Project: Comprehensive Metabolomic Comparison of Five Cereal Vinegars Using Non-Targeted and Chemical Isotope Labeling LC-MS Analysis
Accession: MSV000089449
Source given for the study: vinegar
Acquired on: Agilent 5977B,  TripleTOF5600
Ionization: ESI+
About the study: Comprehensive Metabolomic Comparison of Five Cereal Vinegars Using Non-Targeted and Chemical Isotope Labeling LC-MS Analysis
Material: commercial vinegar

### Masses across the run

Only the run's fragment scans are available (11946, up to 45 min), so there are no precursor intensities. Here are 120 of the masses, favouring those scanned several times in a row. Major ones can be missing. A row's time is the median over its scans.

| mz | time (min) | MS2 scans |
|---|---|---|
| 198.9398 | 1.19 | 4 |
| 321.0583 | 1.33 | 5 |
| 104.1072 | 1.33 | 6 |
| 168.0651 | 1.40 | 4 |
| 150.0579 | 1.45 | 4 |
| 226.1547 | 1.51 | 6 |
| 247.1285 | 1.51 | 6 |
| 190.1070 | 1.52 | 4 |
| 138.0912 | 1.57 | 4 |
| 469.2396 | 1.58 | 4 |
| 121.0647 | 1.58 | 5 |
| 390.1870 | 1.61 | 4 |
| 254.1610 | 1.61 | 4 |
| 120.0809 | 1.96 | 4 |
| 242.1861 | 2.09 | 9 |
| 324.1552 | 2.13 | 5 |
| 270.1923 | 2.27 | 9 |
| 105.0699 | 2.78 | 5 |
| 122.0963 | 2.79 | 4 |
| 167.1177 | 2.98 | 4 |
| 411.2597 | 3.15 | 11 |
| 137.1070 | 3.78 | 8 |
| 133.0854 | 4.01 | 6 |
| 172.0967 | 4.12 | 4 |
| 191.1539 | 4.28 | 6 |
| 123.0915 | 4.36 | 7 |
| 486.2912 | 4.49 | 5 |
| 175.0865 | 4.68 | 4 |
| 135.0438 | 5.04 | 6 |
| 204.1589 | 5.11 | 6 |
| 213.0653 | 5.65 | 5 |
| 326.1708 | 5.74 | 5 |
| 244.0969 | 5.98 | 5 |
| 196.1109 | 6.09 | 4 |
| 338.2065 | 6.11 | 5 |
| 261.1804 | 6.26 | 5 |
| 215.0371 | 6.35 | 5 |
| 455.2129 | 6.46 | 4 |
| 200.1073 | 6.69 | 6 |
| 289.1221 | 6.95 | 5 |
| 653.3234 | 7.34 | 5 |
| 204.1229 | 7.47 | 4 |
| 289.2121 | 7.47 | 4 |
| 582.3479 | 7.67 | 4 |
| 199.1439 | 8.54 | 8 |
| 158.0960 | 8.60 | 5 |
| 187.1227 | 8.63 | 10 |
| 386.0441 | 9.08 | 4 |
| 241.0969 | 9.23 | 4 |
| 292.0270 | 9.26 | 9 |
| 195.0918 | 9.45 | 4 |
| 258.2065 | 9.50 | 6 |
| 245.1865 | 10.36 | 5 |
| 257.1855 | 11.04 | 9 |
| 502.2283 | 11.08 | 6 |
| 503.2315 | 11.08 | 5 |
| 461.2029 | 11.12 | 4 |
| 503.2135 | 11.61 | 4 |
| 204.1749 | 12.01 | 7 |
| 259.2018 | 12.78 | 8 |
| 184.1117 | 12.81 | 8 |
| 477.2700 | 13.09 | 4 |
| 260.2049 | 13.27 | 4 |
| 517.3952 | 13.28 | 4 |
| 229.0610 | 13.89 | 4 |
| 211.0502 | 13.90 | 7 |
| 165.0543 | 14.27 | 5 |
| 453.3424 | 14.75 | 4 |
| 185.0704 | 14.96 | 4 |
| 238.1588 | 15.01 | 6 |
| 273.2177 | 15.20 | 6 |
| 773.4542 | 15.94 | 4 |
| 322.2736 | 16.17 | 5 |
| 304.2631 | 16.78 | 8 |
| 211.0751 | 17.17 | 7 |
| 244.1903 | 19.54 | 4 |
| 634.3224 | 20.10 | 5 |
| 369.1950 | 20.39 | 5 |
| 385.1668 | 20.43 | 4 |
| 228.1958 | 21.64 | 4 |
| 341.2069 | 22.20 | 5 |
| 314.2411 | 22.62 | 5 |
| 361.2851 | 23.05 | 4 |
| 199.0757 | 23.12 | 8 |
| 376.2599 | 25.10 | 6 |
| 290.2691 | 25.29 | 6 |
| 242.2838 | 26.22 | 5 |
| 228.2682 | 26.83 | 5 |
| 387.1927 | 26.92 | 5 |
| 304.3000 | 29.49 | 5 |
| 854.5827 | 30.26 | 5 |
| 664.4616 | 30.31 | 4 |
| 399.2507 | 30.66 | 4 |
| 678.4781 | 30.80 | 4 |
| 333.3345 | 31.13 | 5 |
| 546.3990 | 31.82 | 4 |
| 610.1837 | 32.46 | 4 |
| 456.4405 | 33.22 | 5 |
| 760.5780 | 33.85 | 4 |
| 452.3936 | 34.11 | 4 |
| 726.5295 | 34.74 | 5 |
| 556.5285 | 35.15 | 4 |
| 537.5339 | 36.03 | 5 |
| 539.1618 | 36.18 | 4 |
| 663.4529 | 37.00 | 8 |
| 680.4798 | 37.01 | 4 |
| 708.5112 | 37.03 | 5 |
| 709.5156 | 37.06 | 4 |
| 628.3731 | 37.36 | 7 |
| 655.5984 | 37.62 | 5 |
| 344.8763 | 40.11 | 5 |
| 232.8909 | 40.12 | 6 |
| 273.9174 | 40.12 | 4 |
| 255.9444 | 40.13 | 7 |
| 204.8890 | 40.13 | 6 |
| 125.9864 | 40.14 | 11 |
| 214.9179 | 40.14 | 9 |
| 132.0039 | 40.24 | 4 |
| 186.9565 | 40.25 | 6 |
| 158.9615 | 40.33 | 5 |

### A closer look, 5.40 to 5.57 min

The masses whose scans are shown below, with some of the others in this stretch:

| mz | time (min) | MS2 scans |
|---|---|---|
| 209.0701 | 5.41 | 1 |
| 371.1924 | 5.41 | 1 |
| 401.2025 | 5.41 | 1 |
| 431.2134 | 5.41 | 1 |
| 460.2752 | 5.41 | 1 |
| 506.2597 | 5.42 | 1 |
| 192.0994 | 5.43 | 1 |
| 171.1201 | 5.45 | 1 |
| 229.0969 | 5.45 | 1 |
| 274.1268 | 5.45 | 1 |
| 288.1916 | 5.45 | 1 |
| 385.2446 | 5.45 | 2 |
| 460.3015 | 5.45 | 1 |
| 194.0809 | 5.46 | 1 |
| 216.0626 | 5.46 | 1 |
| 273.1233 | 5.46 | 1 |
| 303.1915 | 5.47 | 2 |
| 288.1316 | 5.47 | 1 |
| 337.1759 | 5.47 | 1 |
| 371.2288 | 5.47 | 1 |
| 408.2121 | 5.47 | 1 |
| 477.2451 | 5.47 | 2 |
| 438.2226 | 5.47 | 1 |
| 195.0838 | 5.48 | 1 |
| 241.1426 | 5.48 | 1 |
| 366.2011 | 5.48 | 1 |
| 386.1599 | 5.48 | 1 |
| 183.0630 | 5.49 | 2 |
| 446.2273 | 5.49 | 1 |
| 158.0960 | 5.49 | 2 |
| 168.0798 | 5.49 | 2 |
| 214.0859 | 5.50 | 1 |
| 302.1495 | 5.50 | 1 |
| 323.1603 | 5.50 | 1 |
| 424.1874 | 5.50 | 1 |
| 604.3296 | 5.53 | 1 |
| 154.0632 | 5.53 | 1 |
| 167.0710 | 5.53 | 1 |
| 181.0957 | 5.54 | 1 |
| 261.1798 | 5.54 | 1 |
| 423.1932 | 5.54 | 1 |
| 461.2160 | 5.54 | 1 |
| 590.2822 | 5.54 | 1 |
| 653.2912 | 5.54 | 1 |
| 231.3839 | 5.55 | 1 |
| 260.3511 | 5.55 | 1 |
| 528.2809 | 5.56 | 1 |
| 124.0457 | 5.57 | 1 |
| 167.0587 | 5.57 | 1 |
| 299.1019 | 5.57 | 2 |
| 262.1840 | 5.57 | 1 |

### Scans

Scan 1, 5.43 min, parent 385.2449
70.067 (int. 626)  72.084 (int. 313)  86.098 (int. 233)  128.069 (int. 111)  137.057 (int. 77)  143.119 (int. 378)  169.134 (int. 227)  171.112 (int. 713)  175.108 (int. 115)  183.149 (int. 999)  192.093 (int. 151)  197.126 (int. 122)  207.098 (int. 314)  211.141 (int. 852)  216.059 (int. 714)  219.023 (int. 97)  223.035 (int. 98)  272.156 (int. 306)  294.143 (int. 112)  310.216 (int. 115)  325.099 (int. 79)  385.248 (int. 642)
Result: Ion formula probably C18H33N4O5+. (p = 0.57).
Peak formulas, by exact mass:
137.057 C3H9N2O4+
143.119 C7H15N2O+
169.134 C9H17N2O+
171.112 C8H15N2O2+
175.108 C7H15N2O3+
183.149 C10H19N2O+
192.093 C15H12+•
197.126 C5H17N4O4+
207.098 C7H15N2O5+
211.141 C6H19N4O4+
385.248 precursor

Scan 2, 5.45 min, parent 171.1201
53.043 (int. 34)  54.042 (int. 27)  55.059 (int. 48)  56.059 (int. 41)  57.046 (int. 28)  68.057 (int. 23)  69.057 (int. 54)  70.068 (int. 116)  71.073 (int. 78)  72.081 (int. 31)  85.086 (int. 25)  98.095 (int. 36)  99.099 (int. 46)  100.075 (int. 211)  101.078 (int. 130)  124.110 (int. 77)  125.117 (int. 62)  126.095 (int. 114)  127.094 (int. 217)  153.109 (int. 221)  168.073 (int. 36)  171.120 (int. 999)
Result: Composition C9H16NO2+; not identified further. What was isolated is the M+1 isotope of that ion.

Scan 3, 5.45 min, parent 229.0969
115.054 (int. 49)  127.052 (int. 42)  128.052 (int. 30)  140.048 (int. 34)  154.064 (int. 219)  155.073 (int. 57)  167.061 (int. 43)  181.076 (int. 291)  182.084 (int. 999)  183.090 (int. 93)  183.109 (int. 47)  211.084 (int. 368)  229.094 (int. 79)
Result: C13H13N2O2+; most likely C13H12N2O2 as [M+H]+. No structure assigned. (p = 0.97).
Peak formulas, by exact mass:
115.054 C9H7+
154.064 C11H8N+ (loss of C2H5NO2)
167.061 C11H7N2+ (loss of C2H6O2)
181.076 C12H9N2+ (loss of CH4O2)
182.084 C12H10N2+•
Candidates for C13H12N2O2 [M+H]+, with the chance of each:
1-(9H-pyrido[3,4-b]indol-1-yl)ethane-1,2-diol, OCC(O)c1nccc2c1[nH]c1ccccc12, p=0.48
[1-(hydroxymethyl)-9H-pyrido[3,4-b]indol-3-yl]methanol, OCc1cc2c([nH]c3ccccc32)c(CO)n1, p=0.06
[6-(hydroxymethyl)-1H-benzo[f]benzimidazol-7-yl]methanol, OCc1cc2cc3nc[nH]c3cc2cc1CO, p=0.05
none of these, p=0.41

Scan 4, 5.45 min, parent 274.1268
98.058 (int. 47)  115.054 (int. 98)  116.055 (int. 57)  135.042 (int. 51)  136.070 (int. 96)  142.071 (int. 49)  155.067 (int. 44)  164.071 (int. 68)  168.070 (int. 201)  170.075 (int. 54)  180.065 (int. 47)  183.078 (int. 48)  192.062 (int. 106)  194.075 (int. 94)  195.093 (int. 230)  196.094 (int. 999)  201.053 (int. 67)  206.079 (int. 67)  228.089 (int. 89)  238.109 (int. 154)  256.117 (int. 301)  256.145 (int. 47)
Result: Composition C15H17N2O3+; not identified further. What was isolated is the M+1 isotope of that ion.

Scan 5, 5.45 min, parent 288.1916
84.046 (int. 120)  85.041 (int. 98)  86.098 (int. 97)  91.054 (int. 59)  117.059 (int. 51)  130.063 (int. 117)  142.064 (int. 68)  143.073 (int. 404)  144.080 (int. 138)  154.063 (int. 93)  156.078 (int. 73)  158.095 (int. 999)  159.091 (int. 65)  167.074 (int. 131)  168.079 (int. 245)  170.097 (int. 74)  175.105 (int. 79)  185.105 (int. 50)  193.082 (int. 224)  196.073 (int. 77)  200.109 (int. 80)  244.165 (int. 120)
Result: Ion formula probably C13H26N3O4+. The call may need more than this one scan. (p = 0.59).
Peak formulas, by exact mass:
91.054 C7H7+
143.073 C10H9N+•
168.079 C9H12O3+•
170.097 C12H12N+
244.165 C11H22N3O3+ (loss of C2H4O)

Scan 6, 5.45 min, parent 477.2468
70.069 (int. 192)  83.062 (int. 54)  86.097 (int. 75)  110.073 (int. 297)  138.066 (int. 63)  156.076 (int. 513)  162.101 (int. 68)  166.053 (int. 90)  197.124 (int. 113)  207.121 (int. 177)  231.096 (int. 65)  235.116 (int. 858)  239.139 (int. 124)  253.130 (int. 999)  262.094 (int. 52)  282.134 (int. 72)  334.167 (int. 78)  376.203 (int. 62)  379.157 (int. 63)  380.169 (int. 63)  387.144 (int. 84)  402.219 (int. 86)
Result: C22H33N6O6+; most likely C22H32N6O6 as [M+H]+. No structure assigned. (p = 0.88). Class: Polypeptides.
Peak formulas, by exact mass:
86.097 C5H12N+
138.066 C6H8N3O+
197.124 C5H17N4O4+
235.116 C6H15N6O4+
239.139 C12H19N2O3+
253.130 C11H17N4O3+
262.094 C11H12N5O3+

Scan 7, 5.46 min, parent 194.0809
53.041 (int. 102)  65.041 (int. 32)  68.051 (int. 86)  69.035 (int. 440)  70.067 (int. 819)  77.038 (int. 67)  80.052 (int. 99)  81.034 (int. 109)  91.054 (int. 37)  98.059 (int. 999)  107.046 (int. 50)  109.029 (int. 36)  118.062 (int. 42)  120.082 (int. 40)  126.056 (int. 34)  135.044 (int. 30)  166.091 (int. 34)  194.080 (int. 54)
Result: Composition C10H12NO3+; not identified further. A better scan would help confirm this. Some main peaks are unassigned, so the spectrum may be mixed.

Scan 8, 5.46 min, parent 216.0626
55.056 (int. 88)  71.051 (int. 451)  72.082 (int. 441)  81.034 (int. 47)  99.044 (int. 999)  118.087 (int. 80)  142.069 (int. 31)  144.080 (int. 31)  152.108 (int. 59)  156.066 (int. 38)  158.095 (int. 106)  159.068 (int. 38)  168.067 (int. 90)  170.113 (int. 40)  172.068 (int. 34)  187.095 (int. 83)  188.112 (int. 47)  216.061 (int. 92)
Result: Ion formula probably C10H11NNaO3+. Another ion of the same compound would help confirm this. (p = 0.77).
Peak formulas, by exact mass:
81.034 C5H5O+
99.044 C5H7O2+

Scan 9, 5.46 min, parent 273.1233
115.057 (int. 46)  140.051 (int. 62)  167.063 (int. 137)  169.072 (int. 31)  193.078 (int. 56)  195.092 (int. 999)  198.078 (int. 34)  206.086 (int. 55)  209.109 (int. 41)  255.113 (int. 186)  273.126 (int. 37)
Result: Tentatively 4-(9H-Pyrido[3,4-b]indol-1-yl)-1,2,4-butanetriol, OCC(O)CC(O)c1nccc2c1[nH]c1ccccc12 or a related isomer (C15H16N2O3, [M+H]+). (p = 0.52). Class: Harmala alkaloids.
Peak formulas, by exact mass:
140.051 C10H6N+
193.078 C13H9N2+
195.092 C13H11N2+ (loss of C2H6O3)
209.109 C14H13N2+ (loss of CH2O2 + H2O)
255.113 C15H15N2O2+ (loss of H2O)
273.126 precursor
Candidates for C15H16N2O3 [M+H]+, with the chance of each:
4-(9H-Pyrido[3,4-b]indol-1-yl)-1,2,4-butanetriol, OCC(O)CC(O)c1nccc2c1[nH]c1ccccc12, p=0.21
OCC(O)C(O)Cc1nccc2c1[nH]c1ccccc12 (in silico), p=0.04
none of these, p=0.75

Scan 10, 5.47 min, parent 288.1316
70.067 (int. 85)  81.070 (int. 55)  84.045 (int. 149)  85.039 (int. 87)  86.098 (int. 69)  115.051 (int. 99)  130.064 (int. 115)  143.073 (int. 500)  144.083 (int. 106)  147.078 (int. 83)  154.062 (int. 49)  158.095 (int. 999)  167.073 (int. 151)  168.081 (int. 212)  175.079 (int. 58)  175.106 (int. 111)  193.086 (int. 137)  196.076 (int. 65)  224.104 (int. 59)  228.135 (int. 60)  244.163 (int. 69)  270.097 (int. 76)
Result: Ion formula probably C15H18N3O3+. A better scan would help confirm this. (p = 0.59).
Peak formulas, by exact mass:
81.070 C6H9+
84.045 C4H6NO+
85.039 C3H5N2O+
115.051 C4H7N2O2+
130.064 C9H8N+
143.073 C10H9N+•
154.062 C6H8N3O2+
167.073 C12H9N+•
168.081 C12H10N+
193.086 C11H13O3+ (loss of C4H5N3)
196.076 C13H10NO+ (loss of C2H8N2O2)
224.104 C10H14N3O3+ (loss of C5H4)

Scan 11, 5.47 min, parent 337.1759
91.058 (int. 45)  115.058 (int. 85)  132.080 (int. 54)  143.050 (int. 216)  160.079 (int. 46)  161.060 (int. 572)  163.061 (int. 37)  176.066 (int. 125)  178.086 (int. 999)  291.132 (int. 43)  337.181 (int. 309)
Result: C17H25N2O5+; most likely C17H24N2O5 as [M+H]+. No structure assigned. (p = 0.99). Class: Carboxylic acids and derivatives.
Peak formulas, by exact mass:
132.080 C9H10N+
143.050 C10H7O+
161.060 C10H9O2+
178.086 C10H12NO2+
337.181 precursor
Candidates for C17H24N2O5 [M+H]+, with the chance of each:
CCC(C)C(NC(=O)C1Cc2cc(O)c(O)cc2C(C)N1)C(=O)O (in silico), p=0.07
CC(C)CC(NC(=O)C1Cc2cc(O)c(O)cc2C(C)N1)C(=O)O (in silico), p=0.03
none of these, p=0.90

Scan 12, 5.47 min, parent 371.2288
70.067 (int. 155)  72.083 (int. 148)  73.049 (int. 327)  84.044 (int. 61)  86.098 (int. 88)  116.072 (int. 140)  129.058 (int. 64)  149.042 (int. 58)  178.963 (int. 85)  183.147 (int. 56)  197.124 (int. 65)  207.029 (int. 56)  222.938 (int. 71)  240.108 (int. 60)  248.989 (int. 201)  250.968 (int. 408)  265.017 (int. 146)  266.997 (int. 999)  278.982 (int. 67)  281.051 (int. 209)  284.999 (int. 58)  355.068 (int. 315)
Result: By mass alone: 116.072 C5H10NO2+, 86.098 C5H12N+, 84.044 C4H6NO+. Formula: undetermined. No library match.

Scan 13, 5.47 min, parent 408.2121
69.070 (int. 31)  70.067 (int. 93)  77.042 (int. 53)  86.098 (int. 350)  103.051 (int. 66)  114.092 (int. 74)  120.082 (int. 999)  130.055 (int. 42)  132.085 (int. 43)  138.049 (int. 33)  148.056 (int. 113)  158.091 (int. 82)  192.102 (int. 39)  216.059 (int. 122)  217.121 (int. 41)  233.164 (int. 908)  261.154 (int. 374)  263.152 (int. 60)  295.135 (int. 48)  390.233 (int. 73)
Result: C20H30N3O6+; most likely C20H29N3O6 as [M+H]+. No structure assigned. (p = 0.94). Class: Polypeptides.
Peak formulas, by exact mass:
103.051 C3H7N2O2+
114.092 C6H12NO+
120.082 C8H10N+
233.164 C14H21N2O+
261.154 C19H19N+•
295.135 C19H19O3+
Candidates for C20H29N3O6 [M+H]+, with the chance of each:
Leu-Phe-Glu, CC(C)CC(N)C(=O)NC(Cc1ccccc1)C(=O)NC(CCC(=O)O)C(=O)O, p=0.28
Ile-Phe-Glu, CCC(C)C(N)C(=O)NC(Cc1ccccc1)C(=O)NC(CCC(=O)O)C(=O)O, p=0.17
none of these, p=0.55

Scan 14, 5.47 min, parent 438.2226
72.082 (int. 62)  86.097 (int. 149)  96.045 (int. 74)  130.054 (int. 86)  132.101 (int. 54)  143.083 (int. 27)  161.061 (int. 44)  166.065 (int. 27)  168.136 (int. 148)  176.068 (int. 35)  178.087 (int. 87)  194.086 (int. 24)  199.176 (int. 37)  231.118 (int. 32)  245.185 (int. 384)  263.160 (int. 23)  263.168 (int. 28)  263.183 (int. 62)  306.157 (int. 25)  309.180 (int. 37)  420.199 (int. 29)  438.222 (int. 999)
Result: By mass alone: 86.097 C5H12N+. Often a marker: 86.097 (leucine or isoleucine immonium); isomers are possible. Formula: undetermined. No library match.

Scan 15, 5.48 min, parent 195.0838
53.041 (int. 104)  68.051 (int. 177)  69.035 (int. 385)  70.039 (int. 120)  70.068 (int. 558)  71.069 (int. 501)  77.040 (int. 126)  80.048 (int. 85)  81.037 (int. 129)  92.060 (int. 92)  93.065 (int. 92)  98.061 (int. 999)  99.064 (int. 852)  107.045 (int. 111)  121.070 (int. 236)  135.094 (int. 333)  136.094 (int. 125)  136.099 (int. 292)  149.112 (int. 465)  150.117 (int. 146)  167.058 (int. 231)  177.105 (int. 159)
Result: Formula: undetermined. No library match.

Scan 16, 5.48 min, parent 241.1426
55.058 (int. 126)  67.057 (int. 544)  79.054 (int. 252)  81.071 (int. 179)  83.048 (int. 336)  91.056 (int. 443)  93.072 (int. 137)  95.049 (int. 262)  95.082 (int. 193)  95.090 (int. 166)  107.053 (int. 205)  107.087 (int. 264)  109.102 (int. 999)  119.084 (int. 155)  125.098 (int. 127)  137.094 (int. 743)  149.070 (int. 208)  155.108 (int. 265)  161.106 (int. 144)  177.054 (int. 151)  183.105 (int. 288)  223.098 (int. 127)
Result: Ion formula probably C13H21O4+. Some main peaks are unassigned, so the spectrum may be mixed.

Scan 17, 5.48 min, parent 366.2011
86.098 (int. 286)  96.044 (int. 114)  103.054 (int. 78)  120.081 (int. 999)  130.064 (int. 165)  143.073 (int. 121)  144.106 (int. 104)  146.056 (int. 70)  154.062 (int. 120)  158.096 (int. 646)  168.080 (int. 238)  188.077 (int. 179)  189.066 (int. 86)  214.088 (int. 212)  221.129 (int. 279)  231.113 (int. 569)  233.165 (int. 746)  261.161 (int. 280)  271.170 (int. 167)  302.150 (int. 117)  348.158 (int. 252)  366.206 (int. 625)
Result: Ion formula probably C18H28N3O5+. (p = 0.60).
Peak formulas, by exact mass:
96.044 C5H6NO+
103.054 C8H7+
120.081 C8H10N+
143.073 C10H9N+•
146.056 C4H8N3O3+
158.096 C11H12N+
168.080 C12H10N+
189.066 C10H9N2O2+
221.129 C12H17N2O2+
231.113 C13H15N2O2+
233.165 C14H21N2O+
261.161 C15H21N2O2+
271.170 C16H21N3O+•
302.150 C16H20N3O3+
366.206 precursor
Candidates for C18H27N3O5 [M+H]+, with the chance of each:
Phe-Leu-Ser, CC(C)CC(NC(=O)C(N)Cc1ccccc1)C(=O)NC(CO)C(=O)O, p=0.19
Phe-Ile-Ser, CCC(C)C(NC(=O)C(N)Cc1ccccc1)C(=O)NC(CO)C(=O)O, p=0.14
Leu-Phe-Ser, CC(C)CC(N)C(=O)NC(Cc1ccccc1)C(=O)NC(CO)C(=O)O, p=0.09
Ile-Phe-Ser, CCC(C)C(N)C(=O)NC(Cc1ccccc1)C(=O)NC(CO)C(=O)O, p=0.04
none of these, p=0.54

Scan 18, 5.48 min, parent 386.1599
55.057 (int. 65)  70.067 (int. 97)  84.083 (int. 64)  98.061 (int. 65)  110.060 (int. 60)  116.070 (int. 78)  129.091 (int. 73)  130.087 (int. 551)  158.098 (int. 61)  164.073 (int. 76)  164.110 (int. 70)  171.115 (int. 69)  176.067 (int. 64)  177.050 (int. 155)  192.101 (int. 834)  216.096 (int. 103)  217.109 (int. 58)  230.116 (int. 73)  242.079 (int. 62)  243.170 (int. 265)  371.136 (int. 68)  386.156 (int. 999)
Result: By mass alone: 158.098 C11H12N+, 130.087 C6H12NO2+, 116.070 C5H10NO2+, 98.061 C5H8NO+. Formula: undetermined. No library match.

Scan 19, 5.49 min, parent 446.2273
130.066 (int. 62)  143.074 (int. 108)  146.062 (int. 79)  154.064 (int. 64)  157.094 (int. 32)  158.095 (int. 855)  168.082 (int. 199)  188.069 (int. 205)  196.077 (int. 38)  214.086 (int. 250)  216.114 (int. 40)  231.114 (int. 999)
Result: By mass alone: 130.066 C9H8N+. Ranked ion formulas (unconfirmed): C19H38NNaO7P+, score 0.35. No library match.

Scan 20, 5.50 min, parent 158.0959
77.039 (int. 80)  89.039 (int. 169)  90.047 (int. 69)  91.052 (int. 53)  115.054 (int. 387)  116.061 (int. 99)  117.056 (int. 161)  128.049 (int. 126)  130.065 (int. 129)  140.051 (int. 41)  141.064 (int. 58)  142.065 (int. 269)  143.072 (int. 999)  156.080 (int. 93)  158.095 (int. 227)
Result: Composition C11H12N+; not identified further. Possibly formed in the source. (p = 1.00).
Peak formulas, by exact mass:
77.039 C6H5+ (loss of C5H7N)
89.039 C7H5+ (loss of C4H7N)
115.054 C9H7+ (loss of C2H5N)
117.056 C8H7N+•
128.049 C9H6N+ (loss of C2H6)
130.065 C9H8N+ (loss of C2H4)
142.065 C10H8N+ (loss of CH4)
143.072 C10H9N+•

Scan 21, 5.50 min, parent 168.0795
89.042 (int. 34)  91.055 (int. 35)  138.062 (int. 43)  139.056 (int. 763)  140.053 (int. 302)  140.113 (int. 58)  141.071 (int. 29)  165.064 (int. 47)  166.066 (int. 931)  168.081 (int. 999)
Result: Composition C12H10N+; not identified further. Possibly formed in the source.

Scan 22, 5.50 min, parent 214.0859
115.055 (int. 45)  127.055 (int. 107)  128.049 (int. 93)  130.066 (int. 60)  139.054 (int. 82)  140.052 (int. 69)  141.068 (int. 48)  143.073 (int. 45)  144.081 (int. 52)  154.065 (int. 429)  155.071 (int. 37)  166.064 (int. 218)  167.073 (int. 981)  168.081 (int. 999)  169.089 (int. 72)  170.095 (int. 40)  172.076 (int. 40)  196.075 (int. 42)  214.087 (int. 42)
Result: Composition C13H12NO2+; not identified further. (p = 1.00).
Peak formulas, by exact mass:
115.055 C9H7+ (loss of C4H5NO2)
127.055 C10H7+ (loss of C3H5NO2)
128.049 C9H6N+ (loss of C4H6O2)
130.066 C9H8N+ (loss of C4H4O2)
139.054 C11H7+ (loss of C2H5NO2)
144.081 C10H10N+ (loss of C3H2O2)
154.065 C11H8N+ (loss of C2H4O2)
166.064 C12H8N+ (loss of CH4O2)
167.073 C12H9N+•
168.081 C12H10N+ (loss of CH2O2)
214.087 precursor

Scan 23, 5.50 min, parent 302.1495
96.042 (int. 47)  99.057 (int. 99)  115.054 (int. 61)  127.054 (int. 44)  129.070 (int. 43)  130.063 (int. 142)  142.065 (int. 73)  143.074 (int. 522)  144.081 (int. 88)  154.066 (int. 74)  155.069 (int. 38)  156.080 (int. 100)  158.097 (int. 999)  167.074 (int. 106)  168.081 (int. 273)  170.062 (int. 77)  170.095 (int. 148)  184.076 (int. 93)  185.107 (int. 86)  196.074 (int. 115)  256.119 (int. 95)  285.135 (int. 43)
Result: C16H20N3O3+; most likely C16H19N3O3 as [M+H]+. No structure assigned. (p = 0.95). Class: Harmala alkaloids.
Peak formulas, by exact mass:
115.054 C9H7+
127.054 C10H7+
129.070 C10H9+
142.065 C10H8N+
143.074 C10H9N+•
144.081 C10H10N+
154.066 C11H8N+
156.080 C11H10N+
158.097 C11H12N+
167.074 C12H9N+•
168.081 C12H10N+
184.076 C12H10NO+
185.107 C12H13N2+
Candidates for C16H19N3O3 [M+H]+, with the chance of each:
CC(NC(=O)C1Cc2c([nH]c3ccccc23)C(C)N1)C(=O)O (in silico), p=0.19
none of these, p=0.81

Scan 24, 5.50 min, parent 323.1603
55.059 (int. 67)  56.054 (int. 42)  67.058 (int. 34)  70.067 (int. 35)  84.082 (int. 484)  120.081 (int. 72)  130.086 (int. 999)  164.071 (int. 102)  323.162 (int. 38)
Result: C16H23N2O5+; most likely C16H22N2O5 as [M+H]+. No structure assigned. (p = 0.98). Class: Carboxylic acids and derivatives.
Peak formulas, by exact mass:
84.082 C5H10N+
120.081 C8H10N+
130.086 C6H12NO2+
164.071 C9H10NO2+
323.162 precursor
Candidates for C16H22N2O5 [M+H]+, with the chance of each:
CC(C)C(NCC(=O)O)C(=O)NC(Cc1ccccc1)C(=O)O (in silico), p=0.14
CC(C)C(NCC(=O)NC(Cc1ccccc1)C(=O)O)C(=O)O (in silico), p=0.03
none of these, p=0.83

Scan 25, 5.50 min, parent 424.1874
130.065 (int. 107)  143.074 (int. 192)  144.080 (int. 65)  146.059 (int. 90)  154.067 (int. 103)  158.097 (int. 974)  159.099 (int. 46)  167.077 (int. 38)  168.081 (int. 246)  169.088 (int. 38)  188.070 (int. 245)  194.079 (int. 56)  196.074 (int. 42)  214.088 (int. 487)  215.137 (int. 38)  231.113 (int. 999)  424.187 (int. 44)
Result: By mass alone: 158.097 C11H12N+, 154.067 C11H8N+, 130.065 C9H8N+. Formula: undetermined. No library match.

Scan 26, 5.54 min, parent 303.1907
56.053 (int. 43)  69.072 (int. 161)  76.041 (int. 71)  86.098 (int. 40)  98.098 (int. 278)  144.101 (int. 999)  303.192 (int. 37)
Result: C14H27N2O5+; most likely C14H26N2O5 as [M+H]+. No structure assigned. (p = 0.93). Class: Carboxylic acids and derivatives.
Peak formulas, by exact mass:
98.098 C6H12N+
144.101 C7H14NO2+
303.192 precursor

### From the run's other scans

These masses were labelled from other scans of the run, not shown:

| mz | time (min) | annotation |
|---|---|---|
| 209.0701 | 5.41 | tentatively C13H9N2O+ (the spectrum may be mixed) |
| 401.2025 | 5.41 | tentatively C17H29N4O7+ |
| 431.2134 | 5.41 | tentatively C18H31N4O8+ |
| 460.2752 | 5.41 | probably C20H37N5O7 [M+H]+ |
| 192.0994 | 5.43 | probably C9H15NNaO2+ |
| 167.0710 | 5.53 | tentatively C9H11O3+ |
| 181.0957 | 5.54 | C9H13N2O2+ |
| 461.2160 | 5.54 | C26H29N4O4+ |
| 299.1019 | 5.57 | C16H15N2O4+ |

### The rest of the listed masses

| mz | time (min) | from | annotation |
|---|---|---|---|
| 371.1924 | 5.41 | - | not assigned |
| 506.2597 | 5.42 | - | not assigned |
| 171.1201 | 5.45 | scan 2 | perhaps an isotope peak of C9H16NO2+ |
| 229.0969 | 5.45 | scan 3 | probably C13H12N2O2 [M+H]+ |
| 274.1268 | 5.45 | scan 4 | perhaps an isotope peak of C15H17N2O3+ |
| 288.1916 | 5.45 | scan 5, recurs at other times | tentatively C13H26N3O4+ (perhaps background, or a peak's tail) |
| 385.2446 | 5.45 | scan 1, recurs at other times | tentatively C18H33N4O5+ (perhaps background, or a peak's tail) |
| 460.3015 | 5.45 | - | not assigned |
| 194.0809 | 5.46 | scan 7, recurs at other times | probably C10H12NO3+ (the spectrum may be mixed) (perhaps background, or a peak's tail) |
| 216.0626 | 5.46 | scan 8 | tentatively C10H11NNaO3+ |
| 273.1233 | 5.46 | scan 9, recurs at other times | tentatively 4-(9H-Pyrido[3,4-b]indol-1-yl)-1,2,4-butanetriol or an isomer, C15H16N2O3 [M+H]+ (perhaps background, or a peak's tail) |
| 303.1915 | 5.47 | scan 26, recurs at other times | probably C14H26N2O5 [M+H]+ (perhaps background, or a peak's tail) |
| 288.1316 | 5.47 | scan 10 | tentatively C15H18N3O3+ |
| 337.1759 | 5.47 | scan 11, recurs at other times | probably C17H24N2O5 [M+H]+ (perhaps background, or a peak's tail) |
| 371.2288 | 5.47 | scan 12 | not assigned |
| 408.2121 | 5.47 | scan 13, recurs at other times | probably C20H29N3O6 [M+H]+ (perhaps background, or a peak's tail) |
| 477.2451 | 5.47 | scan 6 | probably C22H32N6O6 [M+H]+ |
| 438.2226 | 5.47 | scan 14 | not assigned |
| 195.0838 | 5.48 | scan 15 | not assigned |
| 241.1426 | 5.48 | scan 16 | tentatively C13H21O4+ (the spectrum may be mixed) |
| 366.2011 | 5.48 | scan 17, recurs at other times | tentatively C18H28N3O5+ (perhaps background, or a peak's tail) |
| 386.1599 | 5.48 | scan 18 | not assigned |
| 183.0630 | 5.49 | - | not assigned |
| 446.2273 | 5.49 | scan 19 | not assigned |
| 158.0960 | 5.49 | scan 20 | C11H12N+ |
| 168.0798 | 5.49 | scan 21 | probably C12H10N+ |
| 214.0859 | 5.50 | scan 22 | C13H12NO2+ |
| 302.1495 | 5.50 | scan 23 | probably C16H19N3O3 [M+H]+ |
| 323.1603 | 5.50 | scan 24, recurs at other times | probably C16H22N2O5 [M+H]+ (perhaps background, or a peak's tail) |
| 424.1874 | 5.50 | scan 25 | not assigned |
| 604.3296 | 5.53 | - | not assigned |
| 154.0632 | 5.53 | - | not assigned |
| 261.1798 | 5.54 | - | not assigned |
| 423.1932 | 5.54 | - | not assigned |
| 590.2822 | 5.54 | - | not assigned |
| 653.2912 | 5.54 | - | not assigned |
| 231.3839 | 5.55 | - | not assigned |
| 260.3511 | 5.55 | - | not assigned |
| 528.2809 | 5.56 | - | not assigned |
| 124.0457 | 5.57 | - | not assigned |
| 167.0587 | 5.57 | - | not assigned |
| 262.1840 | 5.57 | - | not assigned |